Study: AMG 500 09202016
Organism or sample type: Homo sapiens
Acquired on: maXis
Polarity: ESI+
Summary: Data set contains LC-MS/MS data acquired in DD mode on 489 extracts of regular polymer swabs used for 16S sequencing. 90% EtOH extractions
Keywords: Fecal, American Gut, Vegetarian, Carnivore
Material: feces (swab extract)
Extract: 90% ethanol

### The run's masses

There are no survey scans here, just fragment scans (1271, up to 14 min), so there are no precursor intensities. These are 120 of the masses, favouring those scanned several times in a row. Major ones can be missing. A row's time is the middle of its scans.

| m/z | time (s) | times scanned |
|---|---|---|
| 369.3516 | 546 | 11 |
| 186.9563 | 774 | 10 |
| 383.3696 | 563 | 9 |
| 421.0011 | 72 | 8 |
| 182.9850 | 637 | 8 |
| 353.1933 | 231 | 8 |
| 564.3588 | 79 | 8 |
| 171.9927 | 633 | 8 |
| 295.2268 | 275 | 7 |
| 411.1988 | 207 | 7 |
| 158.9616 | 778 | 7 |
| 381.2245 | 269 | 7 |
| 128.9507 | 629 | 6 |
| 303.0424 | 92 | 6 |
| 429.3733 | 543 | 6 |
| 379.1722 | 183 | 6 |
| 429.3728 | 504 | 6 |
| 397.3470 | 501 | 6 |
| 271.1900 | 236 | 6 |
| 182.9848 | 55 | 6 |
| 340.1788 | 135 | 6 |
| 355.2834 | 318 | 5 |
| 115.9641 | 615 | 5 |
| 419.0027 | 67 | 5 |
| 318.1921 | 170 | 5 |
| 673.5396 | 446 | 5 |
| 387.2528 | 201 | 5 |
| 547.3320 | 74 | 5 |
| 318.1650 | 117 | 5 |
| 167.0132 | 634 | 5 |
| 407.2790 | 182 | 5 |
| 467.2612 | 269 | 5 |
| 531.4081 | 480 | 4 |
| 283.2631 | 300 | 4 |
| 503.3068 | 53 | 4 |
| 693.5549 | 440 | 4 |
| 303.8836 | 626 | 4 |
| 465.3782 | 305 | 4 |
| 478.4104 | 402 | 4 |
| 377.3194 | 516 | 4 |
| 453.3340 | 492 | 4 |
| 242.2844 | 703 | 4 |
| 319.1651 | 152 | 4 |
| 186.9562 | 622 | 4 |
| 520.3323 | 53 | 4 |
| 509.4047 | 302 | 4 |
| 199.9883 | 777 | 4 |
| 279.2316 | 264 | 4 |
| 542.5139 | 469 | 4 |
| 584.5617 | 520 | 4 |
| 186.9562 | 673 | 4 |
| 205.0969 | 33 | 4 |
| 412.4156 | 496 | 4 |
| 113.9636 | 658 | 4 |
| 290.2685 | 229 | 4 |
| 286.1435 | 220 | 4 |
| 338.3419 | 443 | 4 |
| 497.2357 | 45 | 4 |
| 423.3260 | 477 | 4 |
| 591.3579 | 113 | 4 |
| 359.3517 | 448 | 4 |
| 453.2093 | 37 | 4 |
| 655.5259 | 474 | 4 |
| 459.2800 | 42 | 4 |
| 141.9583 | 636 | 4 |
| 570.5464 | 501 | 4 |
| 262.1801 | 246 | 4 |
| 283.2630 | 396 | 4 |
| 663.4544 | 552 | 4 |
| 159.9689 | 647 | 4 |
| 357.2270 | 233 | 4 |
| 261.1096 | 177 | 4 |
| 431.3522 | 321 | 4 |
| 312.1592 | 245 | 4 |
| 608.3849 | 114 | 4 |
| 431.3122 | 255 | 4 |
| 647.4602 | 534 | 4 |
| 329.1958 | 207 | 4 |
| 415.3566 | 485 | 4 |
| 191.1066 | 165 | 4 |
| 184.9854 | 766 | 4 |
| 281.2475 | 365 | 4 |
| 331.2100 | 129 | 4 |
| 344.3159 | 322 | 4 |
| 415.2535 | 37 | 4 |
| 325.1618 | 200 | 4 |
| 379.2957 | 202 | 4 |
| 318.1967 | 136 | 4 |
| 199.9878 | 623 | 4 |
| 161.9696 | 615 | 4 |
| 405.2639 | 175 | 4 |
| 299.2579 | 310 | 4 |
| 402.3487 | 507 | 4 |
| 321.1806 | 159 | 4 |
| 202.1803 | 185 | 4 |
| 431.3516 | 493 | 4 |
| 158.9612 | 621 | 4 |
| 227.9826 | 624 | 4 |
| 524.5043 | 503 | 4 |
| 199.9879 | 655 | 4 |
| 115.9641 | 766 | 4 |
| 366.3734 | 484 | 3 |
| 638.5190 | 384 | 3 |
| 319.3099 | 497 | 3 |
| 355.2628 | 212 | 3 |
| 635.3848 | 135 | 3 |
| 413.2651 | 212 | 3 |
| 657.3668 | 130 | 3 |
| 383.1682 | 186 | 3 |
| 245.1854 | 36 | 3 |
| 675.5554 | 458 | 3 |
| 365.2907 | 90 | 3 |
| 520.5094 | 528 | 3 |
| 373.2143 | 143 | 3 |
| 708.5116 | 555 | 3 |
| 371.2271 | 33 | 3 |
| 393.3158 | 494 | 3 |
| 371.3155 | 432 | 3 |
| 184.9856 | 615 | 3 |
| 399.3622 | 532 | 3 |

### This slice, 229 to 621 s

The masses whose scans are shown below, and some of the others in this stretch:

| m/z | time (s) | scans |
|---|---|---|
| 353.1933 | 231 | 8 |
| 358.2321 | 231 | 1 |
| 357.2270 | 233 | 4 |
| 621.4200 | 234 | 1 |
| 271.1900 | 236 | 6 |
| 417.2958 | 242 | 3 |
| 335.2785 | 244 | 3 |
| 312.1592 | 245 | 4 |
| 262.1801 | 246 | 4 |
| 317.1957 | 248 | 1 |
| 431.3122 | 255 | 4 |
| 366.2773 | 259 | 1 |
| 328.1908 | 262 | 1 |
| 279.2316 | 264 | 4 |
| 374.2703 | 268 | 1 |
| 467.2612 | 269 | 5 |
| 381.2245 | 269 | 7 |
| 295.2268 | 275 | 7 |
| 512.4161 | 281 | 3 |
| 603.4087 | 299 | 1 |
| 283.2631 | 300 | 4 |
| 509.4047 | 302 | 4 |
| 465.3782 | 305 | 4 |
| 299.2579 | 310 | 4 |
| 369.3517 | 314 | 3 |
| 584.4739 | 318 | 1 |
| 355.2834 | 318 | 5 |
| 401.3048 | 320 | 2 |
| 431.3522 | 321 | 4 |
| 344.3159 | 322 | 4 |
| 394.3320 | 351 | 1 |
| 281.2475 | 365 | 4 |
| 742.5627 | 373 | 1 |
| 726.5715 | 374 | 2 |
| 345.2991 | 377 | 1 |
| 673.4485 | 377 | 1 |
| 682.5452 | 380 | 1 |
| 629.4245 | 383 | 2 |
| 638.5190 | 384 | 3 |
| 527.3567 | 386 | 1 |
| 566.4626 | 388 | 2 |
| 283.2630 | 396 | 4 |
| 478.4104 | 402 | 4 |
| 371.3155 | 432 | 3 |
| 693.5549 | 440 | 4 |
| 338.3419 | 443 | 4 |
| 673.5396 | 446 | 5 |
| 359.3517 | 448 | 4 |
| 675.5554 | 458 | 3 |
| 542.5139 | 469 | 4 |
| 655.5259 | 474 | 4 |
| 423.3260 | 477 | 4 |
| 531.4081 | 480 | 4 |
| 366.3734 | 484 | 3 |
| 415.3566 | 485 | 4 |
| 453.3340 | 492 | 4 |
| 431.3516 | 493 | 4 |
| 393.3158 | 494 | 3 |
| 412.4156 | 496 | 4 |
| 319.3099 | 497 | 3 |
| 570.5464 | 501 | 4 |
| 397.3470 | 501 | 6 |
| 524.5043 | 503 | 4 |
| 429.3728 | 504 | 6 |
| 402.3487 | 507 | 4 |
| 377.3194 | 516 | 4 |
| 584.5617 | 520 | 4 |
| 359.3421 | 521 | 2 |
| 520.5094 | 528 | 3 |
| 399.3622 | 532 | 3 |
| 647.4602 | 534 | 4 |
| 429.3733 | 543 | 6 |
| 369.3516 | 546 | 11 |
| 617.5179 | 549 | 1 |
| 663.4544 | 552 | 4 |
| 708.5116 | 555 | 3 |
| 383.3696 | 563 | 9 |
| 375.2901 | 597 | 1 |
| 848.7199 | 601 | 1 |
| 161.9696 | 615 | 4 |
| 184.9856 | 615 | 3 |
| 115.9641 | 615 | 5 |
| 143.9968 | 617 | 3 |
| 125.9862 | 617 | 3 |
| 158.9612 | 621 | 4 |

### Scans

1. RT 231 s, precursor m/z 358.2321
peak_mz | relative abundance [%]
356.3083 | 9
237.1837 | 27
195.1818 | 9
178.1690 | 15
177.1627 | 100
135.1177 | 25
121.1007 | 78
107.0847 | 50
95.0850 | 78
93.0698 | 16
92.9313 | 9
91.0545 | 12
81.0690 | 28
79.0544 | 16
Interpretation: Fragments with one fitting formula: 121.1007 C9H13+, 95.0850 C7H11+, 93.0698 C7H9+, 91.0545 C7H7+, 79.0544 C6H7+. No confident formula. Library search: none.

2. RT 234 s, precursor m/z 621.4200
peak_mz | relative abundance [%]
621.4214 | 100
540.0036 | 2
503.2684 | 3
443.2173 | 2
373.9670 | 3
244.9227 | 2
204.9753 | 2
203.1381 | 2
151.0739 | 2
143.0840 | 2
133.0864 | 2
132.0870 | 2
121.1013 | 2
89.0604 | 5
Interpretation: Ion formula probably C30H62NaO11+. This ion alone may not settle the call.

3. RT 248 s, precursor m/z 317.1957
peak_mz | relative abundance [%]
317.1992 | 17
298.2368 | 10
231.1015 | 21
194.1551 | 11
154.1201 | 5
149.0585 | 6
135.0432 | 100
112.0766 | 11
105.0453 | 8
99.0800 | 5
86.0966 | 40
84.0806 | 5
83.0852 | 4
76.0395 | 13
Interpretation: Fragments with one fitting formula: 105.0453 C6H5N2+, 86.0966 C5H12N+, 76.0395 C2H6NO2+. Commonly read as 86.0966 (leucine or isoleucine immonium), though other structures fit. No confident formula. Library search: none.

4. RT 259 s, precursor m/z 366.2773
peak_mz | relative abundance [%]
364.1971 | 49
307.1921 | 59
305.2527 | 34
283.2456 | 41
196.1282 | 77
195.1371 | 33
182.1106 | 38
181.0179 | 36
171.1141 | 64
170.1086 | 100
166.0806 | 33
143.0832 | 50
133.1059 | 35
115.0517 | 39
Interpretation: No confident formula. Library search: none.

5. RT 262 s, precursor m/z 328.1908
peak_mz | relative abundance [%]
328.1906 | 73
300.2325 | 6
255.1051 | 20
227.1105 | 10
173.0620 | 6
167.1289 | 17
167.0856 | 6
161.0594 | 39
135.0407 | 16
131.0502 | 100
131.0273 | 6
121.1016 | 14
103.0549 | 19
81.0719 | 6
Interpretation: Ion formula probably C20H26NO3+.

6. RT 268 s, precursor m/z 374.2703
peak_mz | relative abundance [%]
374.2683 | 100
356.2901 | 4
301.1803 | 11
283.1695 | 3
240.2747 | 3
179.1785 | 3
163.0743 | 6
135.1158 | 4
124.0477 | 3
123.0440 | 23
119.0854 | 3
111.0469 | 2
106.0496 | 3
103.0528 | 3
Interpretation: Ion formula probably C23H36NO3+. A better scan would help confirm this. (p = 0.81).
Peak assignments: m/z 106.0496 C3H8NO3+; m/z 119.0854 C9H11+; m/z 123.0440 C7H7O2+; m/z 135.1158 C10H15+; m/z 179.1785 C13H23+ (loss of C10H13NO3); m/z 301.1803 C19H25O3+ (loss of C4H11N); m/z 374.2683 precursor

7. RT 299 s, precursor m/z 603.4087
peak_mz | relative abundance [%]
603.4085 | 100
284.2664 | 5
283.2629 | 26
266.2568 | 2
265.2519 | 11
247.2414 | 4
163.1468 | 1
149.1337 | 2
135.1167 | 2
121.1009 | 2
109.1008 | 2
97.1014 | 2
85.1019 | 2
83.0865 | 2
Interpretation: Ion formula probably C30H60NaO10+. This ion alone may not settle the call. (p = 0.70).
Peak assignments: m/z 83.0865 C6H11+; m/z 85.1019 C6H13+; m/z 97.1014 C7H13+; m/z 109.1008 C8H13+; m/z 121.1009 C9H13+; m/z 135.1167 C10H15+; m/z 247.2414 C18H31+; m/z 265.2519 C18H33O+; m/z 283.2629 C18H35O2+; m/z 603.4085 precursor

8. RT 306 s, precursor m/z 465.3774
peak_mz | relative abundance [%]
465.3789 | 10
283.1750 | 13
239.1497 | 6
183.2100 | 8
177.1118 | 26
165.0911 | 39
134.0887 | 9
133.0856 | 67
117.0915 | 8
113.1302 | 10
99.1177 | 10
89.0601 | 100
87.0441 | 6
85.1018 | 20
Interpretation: [M+H]+ of C25H52O7; a weak lead is CCCCCCCCCCCCCOCCOCCOCCOCCOCCOCCO or something close to it. (p = 0.51).
Chance of each structure for C25H52O7 [M+H]+: CCCCCCCCCCCCCOCCOCCOCCOCCOCCOCCO (0.38); CC(C)CCCCCCCCCCOCCOCCOCCOCCOCCOCCO (0.06); something else (0.56)
Peak assignments: m/z 85.1018 C6H13+; m/z 87.0441 C4H7O2+; m/z 99.1177 C7H15+; m/z 117.0915 C6H13O2+; m/z 165.0911 C10H13O2+; m/z 183.2100 C13H27+; m/z 239.1497 C10H23O6+; m/z 283.1750 C12H27O7+ (loss of C13H26); m/z 465.3789 precursor

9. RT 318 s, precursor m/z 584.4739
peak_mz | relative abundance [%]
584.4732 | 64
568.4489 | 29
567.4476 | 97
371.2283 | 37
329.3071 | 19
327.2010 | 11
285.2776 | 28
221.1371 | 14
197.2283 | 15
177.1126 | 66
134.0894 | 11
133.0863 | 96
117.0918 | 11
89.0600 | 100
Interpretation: [M+NH4]+ of C30H62O9; a weak lead is CCCCCCCCCCCCCCOCCOCCOCCOCCOCCOCCOCCOCCO or something close to it. (p = 0.50).
Peak assignments: m/z 89.0600 C4H9O2+; m/z 117.0918 C6H13O2+; m/z 133.0863 C6H13O3+; m/z 177.1126 C8H17O4+; m/z 285.2776 C18H37O2+; m/z 327.2010 C14H31O8+; m/z 371.2283 C16H35O9+; m/z 567.4476 C30H63O9+ (loss of NH3); m/z 584.4732 precursor

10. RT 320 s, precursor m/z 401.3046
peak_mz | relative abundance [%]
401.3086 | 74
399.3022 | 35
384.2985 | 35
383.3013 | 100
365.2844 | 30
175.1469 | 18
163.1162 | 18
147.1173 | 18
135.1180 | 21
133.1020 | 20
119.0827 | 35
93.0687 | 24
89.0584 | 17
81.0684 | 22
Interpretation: Neutral losses: 2 H2O to 365.2844. Fragments with one fitting formula: 147.1173 C11H15+. No confident formula. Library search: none.

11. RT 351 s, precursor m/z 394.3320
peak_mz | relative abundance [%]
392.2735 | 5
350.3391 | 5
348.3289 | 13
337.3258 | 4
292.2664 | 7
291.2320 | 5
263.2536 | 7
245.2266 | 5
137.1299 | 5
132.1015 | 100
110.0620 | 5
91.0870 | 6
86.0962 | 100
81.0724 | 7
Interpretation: Tentative formulas, best first: C24H44NO3+ 0.86. The first would be C24H43NO3 as [M+H]+. If C24H44NO3+: assigned ions: 291.2320 C19H31O2+, 245.2266 C18H29+, 132.1015 C6H14NO2+, 86.0962 C5H12N+. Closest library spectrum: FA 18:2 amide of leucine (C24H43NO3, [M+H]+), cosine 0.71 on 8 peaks; too weak to name it.

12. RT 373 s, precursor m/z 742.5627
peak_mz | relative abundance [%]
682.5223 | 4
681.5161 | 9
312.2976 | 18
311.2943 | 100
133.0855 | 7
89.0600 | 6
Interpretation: [M+NH4]+ of C38H76O12; a weak lead is CCCCCCCCCCCCCCCCCC(=O)OCCOCCOCCOCCOCCOCCOCCOCCOCCOCCO or something close to it. (p = 0.69).
Peak assignments: m/z 89.0600 C4H9O2+; m/z 133.0855 C6H13O3+; m/z 311.2943 C20H39O2+; m/z 681.5161 C36H73O11+ (loss of C2H7NO)

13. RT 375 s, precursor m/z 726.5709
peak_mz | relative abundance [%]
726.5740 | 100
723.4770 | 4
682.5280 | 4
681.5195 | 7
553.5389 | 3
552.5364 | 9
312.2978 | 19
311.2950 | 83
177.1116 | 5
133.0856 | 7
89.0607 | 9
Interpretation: Ion formula probably C38H80NO11+. A better scan would help confirm this. (p = 0.73).
Chance of each structure for C38H76O11 [M+NH4]+: CCCCCCCCC=CCCCCCCCCOCCOCCOCCOCCOCCOCCOCCOCCOCCOCCO (0.24); something else (0.76)
Peak assignments: m/z 311.2950 C20H39O2+; m/z 552.5364 C35H70NO3+; m/z 726.5740 precursor

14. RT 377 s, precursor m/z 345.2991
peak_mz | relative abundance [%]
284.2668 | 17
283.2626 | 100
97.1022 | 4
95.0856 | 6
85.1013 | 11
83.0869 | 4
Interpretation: [M+H]+ of C20H40O4; a weak lead is 2-(2-hydroxyethoxy)ethyl hexadecanoate, CCCCCCCCCCCCCCCC(=O)OCCOCCO or something close to it. A better scan would help confirm this. (p = 0.62).
Peak assignments: m/z 85.1013 C6H13+; m/z 95.0856 C7H11+; m/z 283.2626 C18H35O2+ (loss of C2H6O2)

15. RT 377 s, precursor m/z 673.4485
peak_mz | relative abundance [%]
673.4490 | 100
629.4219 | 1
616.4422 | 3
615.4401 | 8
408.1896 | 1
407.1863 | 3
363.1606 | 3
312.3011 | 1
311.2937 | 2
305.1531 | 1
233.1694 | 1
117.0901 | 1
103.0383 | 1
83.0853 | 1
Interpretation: Composition C34H66NaO11+; not identified further. A better scan would help confirm this.

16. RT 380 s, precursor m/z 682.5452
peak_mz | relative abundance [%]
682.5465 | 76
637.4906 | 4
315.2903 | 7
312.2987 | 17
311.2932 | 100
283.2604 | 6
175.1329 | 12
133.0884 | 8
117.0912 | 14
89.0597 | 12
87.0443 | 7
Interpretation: [M+NH4]+ of C36H72O10; a weak lead is CCCCCCCCCCCCCCCCCC(=O)OCCOCCOCCOCCOCCOCCOCCOCCOCC or something close to it. (p = 0.63).
Peak assignments: m/z 87.0443 C4H7O2+; m/z 117.0912 C6H13O2+; m/z 175.1329 C9H19O3+; m/z 311.2932 C20H39O2+; m/z 315.2903 C19H39O3+; m/z 637.4906 C34H69O10+ (loss of C2H7N); m/z 682.5465 precursor

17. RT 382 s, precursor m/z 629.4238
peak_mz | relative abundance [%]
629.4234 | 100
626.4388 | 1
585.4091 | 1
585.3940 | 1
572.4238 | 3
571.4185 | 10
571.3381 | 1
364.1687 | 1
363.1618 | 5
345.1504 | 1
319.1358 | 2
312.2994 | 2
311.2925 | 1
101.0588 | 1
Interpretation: C32H62NaO10+; most likely C32H62O10 as [M+Na]+. No structure assigned. A better scan would help confirm this. (p = 0.75).
Chance of each structure for C32H62O10 [M+Na]+: polysorbate 60, CCCCCCCCCCCCCCCCCC(=O)OCCOCC(OCCO)C1OCC(OCCO)C1OCCO (0.35); CCCCCCCCC=CCCCCCCCC(O)OCCOCC(OCCO)C1OCC(OCCO)C1OCCO (0.08); CCCCCCCCCCCCCCCCCC(=O)OCCOCCOCCOCCOCCOCCOCC(=O)O (0.04); something else (0.53)
Peak assignments: m/z 101.0588 C5H9O2+; m/z 319.1358 C12H24NaO8+; m/z 345.1504 C14H26NaO8+; m/z 363.1618 C14H28NaO9+; m/z 629.4234 precursor

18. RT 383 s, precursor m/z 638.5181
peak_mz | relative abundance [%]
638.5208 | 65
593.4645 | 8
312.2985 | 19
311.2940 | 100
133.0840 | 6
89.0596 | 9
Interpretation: Likely CCCCCCCCCCCCCCCCCC(=O)OCCOCCOCCOCCOCCOCCOCCOCC or a close isomer (C34H68O9, [M+NH4]+). (p = 0.74).
Peak assignments: m/z 311.2940 C20H39O2+; m/z 593.4645 C32H65O9+ (loss of C2H7N); m/z 638.5208 precursor

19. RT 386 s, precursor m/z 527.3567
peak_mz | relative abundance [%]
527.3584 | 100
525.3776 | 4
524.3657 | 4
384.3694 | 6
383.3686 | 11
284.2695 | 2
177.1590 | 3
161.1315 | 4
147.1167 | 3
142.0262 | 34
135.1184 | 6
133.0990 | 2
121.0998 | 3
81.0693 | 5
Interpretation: Ion formula probably C29H51O8+. (p = 0.53).
Peak assignments: m/z 81.0693 C6H9+; m/z 142.0262 C6H6O4+•; m/z 147.1167 C11H15+; m/z 161.1315 C12H17+; m/z 527.3584 precursor

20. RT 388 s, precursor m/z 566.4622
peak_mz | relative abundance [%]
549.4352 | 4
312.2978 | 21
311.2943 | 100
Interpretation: Likely CCCCCCCCCCCCCCCCCC(=O)OCCOCCOCCOCCOCCOCCO or a close isomer (C30H60O8, [M+NH4]+). (p = 0.72). Likely class: Fatty Acyls.
Peak assignments: m/z 311.2943 C20H39O2+; m/z 549.4352 C30H61O8+ (loss of NH3)

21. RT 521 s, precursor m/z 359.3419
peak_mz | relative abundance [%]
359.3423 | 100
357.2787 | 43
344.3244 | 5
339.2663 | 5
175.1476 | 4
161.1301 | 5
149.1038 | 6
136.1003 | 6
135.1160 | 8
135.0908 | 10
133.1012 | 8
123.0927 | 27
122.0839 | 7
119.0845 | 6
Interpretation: Fragments with one fitting formula: 133.1012 C10H13+. No confident formula. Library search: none.

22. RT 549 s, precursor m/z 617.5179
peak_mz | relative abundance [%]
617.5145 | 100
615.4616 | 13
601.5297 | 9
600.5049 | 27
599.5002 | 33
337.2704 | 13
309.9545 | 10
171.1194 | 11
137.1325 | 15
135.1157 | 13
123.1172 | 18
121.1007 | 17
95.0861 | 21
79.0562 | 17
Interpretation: Fragments with one fitting formula: 137.1325 C10H17+, 123.1172 C9H15+, 121.1007 C9H13+, 95.0861 C7H11+. No confident formula. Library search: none.

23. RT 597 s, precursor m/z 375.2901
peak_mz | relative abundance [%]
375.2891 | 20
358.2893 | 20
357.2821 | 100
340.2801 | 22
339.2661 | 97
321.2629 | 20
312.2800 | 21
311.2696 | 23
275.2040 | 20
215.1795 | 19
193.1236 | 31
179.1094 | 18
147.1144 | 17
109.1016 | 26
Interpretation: Composition C24H39O3+; not identified further.

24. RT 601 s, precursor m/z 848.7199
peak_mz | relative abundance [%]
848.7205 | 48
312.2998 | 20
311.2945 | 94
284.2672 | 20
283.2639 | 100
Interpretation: [M+NH4]+ of C48H94O10; a weak lead is CCCCCCCCCCCCCCCCCC(=O)OCCOCCOCCOCCOCCOCCOCCOC(=O)CCCCCCCCCCCCCCC or something close to it. (p = 0.53).
Chance of each structure for C48H94O10 [M+NH4]+: CCCCCCCCCCCCCCCCCC(=O)OCCOCCOCCOCCOCCOCCOCCOC(=O)CCCCCCCCCCCCCCC (0.44); something else (0.56)
Peak assignments: m/z 283.2639 C18H35O2+; m/z 311.2945 C20H39O2+; m/z 848.7205 precursor

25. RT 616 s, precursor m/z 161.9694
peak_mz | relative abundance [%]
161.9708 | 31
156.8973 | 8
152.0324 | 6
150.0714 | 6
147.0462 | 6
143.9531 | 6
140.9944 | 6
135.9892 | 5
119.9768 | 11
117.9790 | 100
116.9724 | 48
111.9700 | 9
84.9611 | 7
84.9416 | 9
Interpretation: Reads as inorganic or metal-containing ion. (p = 0.80)

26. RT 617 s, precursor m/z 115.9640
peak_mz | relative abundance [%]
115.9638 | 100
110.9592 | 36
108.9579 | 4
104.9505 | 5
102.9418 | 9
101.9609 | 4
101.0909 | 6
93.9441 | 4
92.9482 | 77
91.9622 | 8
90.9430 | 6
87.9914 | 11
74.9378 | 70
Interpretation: Reads as inorganic or metal-containing ion. (p = 0.80)

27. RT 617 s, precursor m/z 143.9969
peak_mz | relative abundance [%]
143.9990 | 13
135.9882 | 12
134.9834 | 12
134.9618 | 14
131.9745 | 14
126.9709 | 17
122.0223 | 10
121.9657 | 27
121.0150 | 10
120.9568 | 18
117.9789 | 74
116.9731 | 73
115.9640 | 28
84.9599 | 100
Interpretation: Reads as inorganic or metal-containing ion. (p = 0.80)

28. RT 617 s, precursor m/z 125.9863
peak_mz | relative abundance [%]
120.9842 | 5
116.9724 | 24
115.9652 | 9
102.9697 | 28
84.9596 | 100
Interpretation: Reads as inorganic or metal-containing ion. (p = 0.80)

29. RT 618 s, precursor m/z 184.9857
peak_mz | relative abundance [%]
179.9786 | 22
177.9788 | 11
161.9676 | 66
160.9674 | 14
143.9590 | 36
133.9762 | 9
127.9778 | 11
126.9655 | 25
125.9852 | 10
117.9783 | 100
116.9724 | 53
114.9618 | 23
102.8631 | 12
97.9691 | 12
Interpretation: Reads as inorganic or metal-containing ion. (p = 0.80)

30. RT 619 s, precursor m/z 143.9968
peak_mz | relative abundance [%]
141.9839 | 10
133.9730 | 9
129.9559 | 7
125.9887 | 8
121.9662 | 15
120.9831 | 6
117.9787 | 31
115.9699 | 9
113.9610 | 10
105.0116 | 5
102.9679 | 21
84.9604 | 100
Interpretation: Reads as inorganic or metal-containing ion. (p = 0.80)

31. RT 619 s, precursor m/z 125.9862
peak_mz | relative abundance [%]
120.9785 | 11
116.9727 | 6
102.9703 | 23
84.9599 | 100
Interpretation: Probably not a sample metabolite as such: calcium adduct ion, CaC3H4NO2+. (p = 0.65)

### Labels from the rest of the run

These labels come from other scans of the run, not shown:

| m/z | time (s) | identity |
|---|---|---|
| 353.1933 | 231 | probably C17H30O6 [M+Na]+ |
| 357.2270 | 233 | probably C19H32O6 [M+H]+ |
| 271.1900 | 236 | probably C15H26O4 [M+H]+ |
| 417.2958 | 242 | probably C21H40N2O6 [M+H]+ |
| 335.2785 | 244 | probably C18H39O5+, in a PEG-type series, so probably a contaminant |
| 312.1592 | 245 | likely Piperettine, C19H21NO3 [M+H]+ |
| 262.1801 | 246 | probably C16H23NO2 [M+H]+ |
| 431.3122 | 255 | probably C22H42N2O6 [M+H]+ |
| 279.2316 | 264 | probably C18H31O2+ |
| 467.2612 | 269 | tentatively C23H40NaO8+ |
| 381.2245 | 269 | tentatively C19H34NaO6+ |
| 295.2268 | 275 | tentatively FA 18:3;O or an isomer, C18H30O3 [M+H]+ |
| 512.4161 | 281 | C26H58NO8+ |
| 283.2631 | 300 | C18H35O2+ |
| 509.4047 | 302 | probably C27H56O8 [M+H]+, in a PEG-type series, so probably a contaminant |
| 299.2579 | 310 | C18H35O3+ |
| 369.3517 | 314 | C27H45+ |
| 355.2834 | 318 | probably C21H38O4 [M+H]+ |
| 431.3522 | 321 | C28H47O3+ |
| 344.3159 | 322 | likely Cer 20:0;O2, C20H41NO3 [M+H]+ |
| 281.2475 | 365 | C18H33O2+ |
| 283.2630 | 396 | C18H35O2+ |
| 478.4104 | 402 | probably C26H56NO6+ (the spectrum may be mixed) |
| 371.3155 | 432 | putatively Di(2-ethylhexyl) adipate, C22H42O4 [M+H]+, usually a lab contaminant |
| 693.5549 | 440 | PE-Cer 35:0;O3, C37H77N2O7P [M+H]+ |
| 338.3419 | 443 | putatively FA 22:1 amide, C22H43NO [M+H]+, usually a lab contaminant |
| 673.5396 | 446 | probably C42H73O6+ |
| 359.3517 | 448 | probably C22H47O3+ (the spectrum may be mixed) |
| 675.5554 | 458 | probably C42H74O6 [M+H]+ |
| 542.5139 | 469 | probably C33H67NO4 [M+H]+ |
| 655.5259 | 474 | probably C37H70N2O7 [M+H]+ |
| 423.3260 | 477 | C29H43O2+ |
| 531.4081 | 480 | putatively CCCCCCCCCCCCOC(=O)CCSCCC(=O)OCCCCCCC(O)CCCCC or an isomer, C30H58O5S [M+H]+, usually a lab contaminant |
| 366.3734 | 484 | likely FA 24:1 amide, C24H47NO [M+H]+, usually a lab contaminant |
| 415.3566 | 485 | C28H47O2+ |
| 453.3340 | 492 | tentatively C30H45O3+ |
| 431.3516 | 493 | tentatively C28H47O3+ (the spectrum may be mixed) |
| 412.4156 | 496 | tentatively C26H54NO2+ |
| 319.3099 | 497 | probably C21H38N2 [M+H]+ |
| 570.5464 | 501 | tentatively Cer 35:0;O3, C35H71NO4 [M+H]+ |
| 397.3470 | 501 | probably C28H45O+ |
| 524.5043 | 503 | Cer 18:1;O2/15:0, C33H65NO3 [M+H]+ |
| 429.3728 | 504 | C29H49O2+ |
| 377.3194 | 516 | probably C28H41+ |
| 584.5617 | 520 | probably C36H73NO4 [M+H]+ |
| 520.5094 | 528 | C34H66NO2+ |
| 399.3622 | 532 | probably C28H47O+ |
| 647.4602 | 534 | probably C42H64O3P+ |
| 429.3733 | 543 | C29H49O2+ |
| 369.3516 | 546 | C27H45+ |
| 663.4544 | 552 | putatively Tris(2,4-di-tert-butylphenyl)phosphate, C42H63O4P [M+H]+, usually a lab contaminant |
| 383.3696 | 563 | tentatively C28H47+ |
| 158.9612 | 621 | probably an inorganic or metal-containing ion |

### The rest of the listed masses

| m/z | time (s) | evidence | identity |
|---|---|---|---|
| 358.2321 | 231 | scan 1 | no label |
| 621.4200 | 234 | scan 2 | tentatively C30H62NaO11+ |
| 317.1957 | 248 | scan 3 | no label |
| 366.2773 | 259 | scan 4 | no label |
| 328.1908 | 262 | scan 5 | tentatively C20H26NO3+ |
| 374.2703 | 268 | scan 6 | tentatively C23H36NO3+ |
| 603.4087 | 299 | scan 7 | tentatively C30H60NaO10+ |
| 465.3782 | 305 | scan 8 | tentatively CCCCCCCCCCCCCOCCOCCOCCOCCOCCOCCO or an isomer, C25H52O7 [M+H]+, usually a lab contaminant |
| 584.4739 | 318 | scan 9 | tentatively CCCCCCCCCCCCCCOCCOCCOCCOCCOCCOCCOCCOCCO or an isomer, C30H62O9 [M+NH4]+, usually a lab contaminant |
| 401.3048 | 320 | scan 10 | no label |
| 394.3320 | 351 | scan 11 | no label |
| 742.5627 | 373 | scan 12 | tentatively CCCCCCCCCCCCCCCCCC(=O)OCCOCCOCCOCCOCCOCCOCCOCCOCCOCCO or an isomer, C38H76O12 [M+NH4]+, usually a lab contaminant |
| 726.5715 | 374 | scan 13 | tentatively C38H80NO11+, in a PEG-type series, so probably a contaminant |
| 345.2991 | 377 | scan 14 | tentatively 2-(2-hydroxyethoxy)ethyl hexadecanoate or an isomer, C20H40O4 [M+H]+, usually a lab contaminant |
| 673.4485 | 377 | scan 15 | probably C34H66NaO11+ |
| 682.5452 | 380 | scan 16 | tentatively CCCCCCCCCCCCCCCCCC(=O)OCCOCCOCCOCCOCCOCCOCCOCCOCC or an isomer, C36H72O10 [M+NH4]+, usually a lab contaminant |
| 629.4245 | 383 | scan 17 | probably C32H62O10 [M+Na]+ |
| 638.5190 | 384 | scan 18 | likely CCCCCCCCCCCCCCCCCC(=O)OCCOCCOCCOCCOCCOCCOCCOCC or an isomer, C34H68O9 [M+NH4]+, usually a lab contaminant |
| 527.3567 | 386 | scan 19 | tentatively C29H51O8+ |
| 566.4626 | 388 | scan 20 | likely CCCCCCCCCCCCCCCCCC(=O)OCCOCCOCCOCCOCCOCCO or an isomer, C30H60O8 [M+NH4]+, usually a lab contaminant |
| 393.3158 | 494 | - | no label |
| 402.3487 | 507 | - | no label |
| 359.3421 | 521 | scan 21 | no label |
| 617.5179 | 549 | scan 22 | no label |
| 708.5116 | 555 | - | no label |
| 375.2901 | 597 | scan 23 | probably C24H39O3+ |
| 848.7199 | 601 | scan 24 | tentatively CCCCCCCCCCCCCCCCCC(=O)OCCOCCOCCOCCOCCOCCOCCOC(=O)CCCCCCCCCCCCCCC or an isomer, C48H94O10 [M+NH4]+, usually a lab contaminant |
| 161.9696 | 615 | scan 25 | probably an inorganic or metal-containing ion |
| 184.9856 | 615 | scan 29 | probably an inorganic or metal-containing ion |
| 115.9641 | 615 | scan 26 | probably an inorganic or metal-containing ion |
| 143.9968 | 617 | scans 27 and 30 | probably an inorganic or metal-containing ion |
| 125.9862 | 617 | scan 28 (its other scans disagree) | probably an inorganic or metal-containing ion |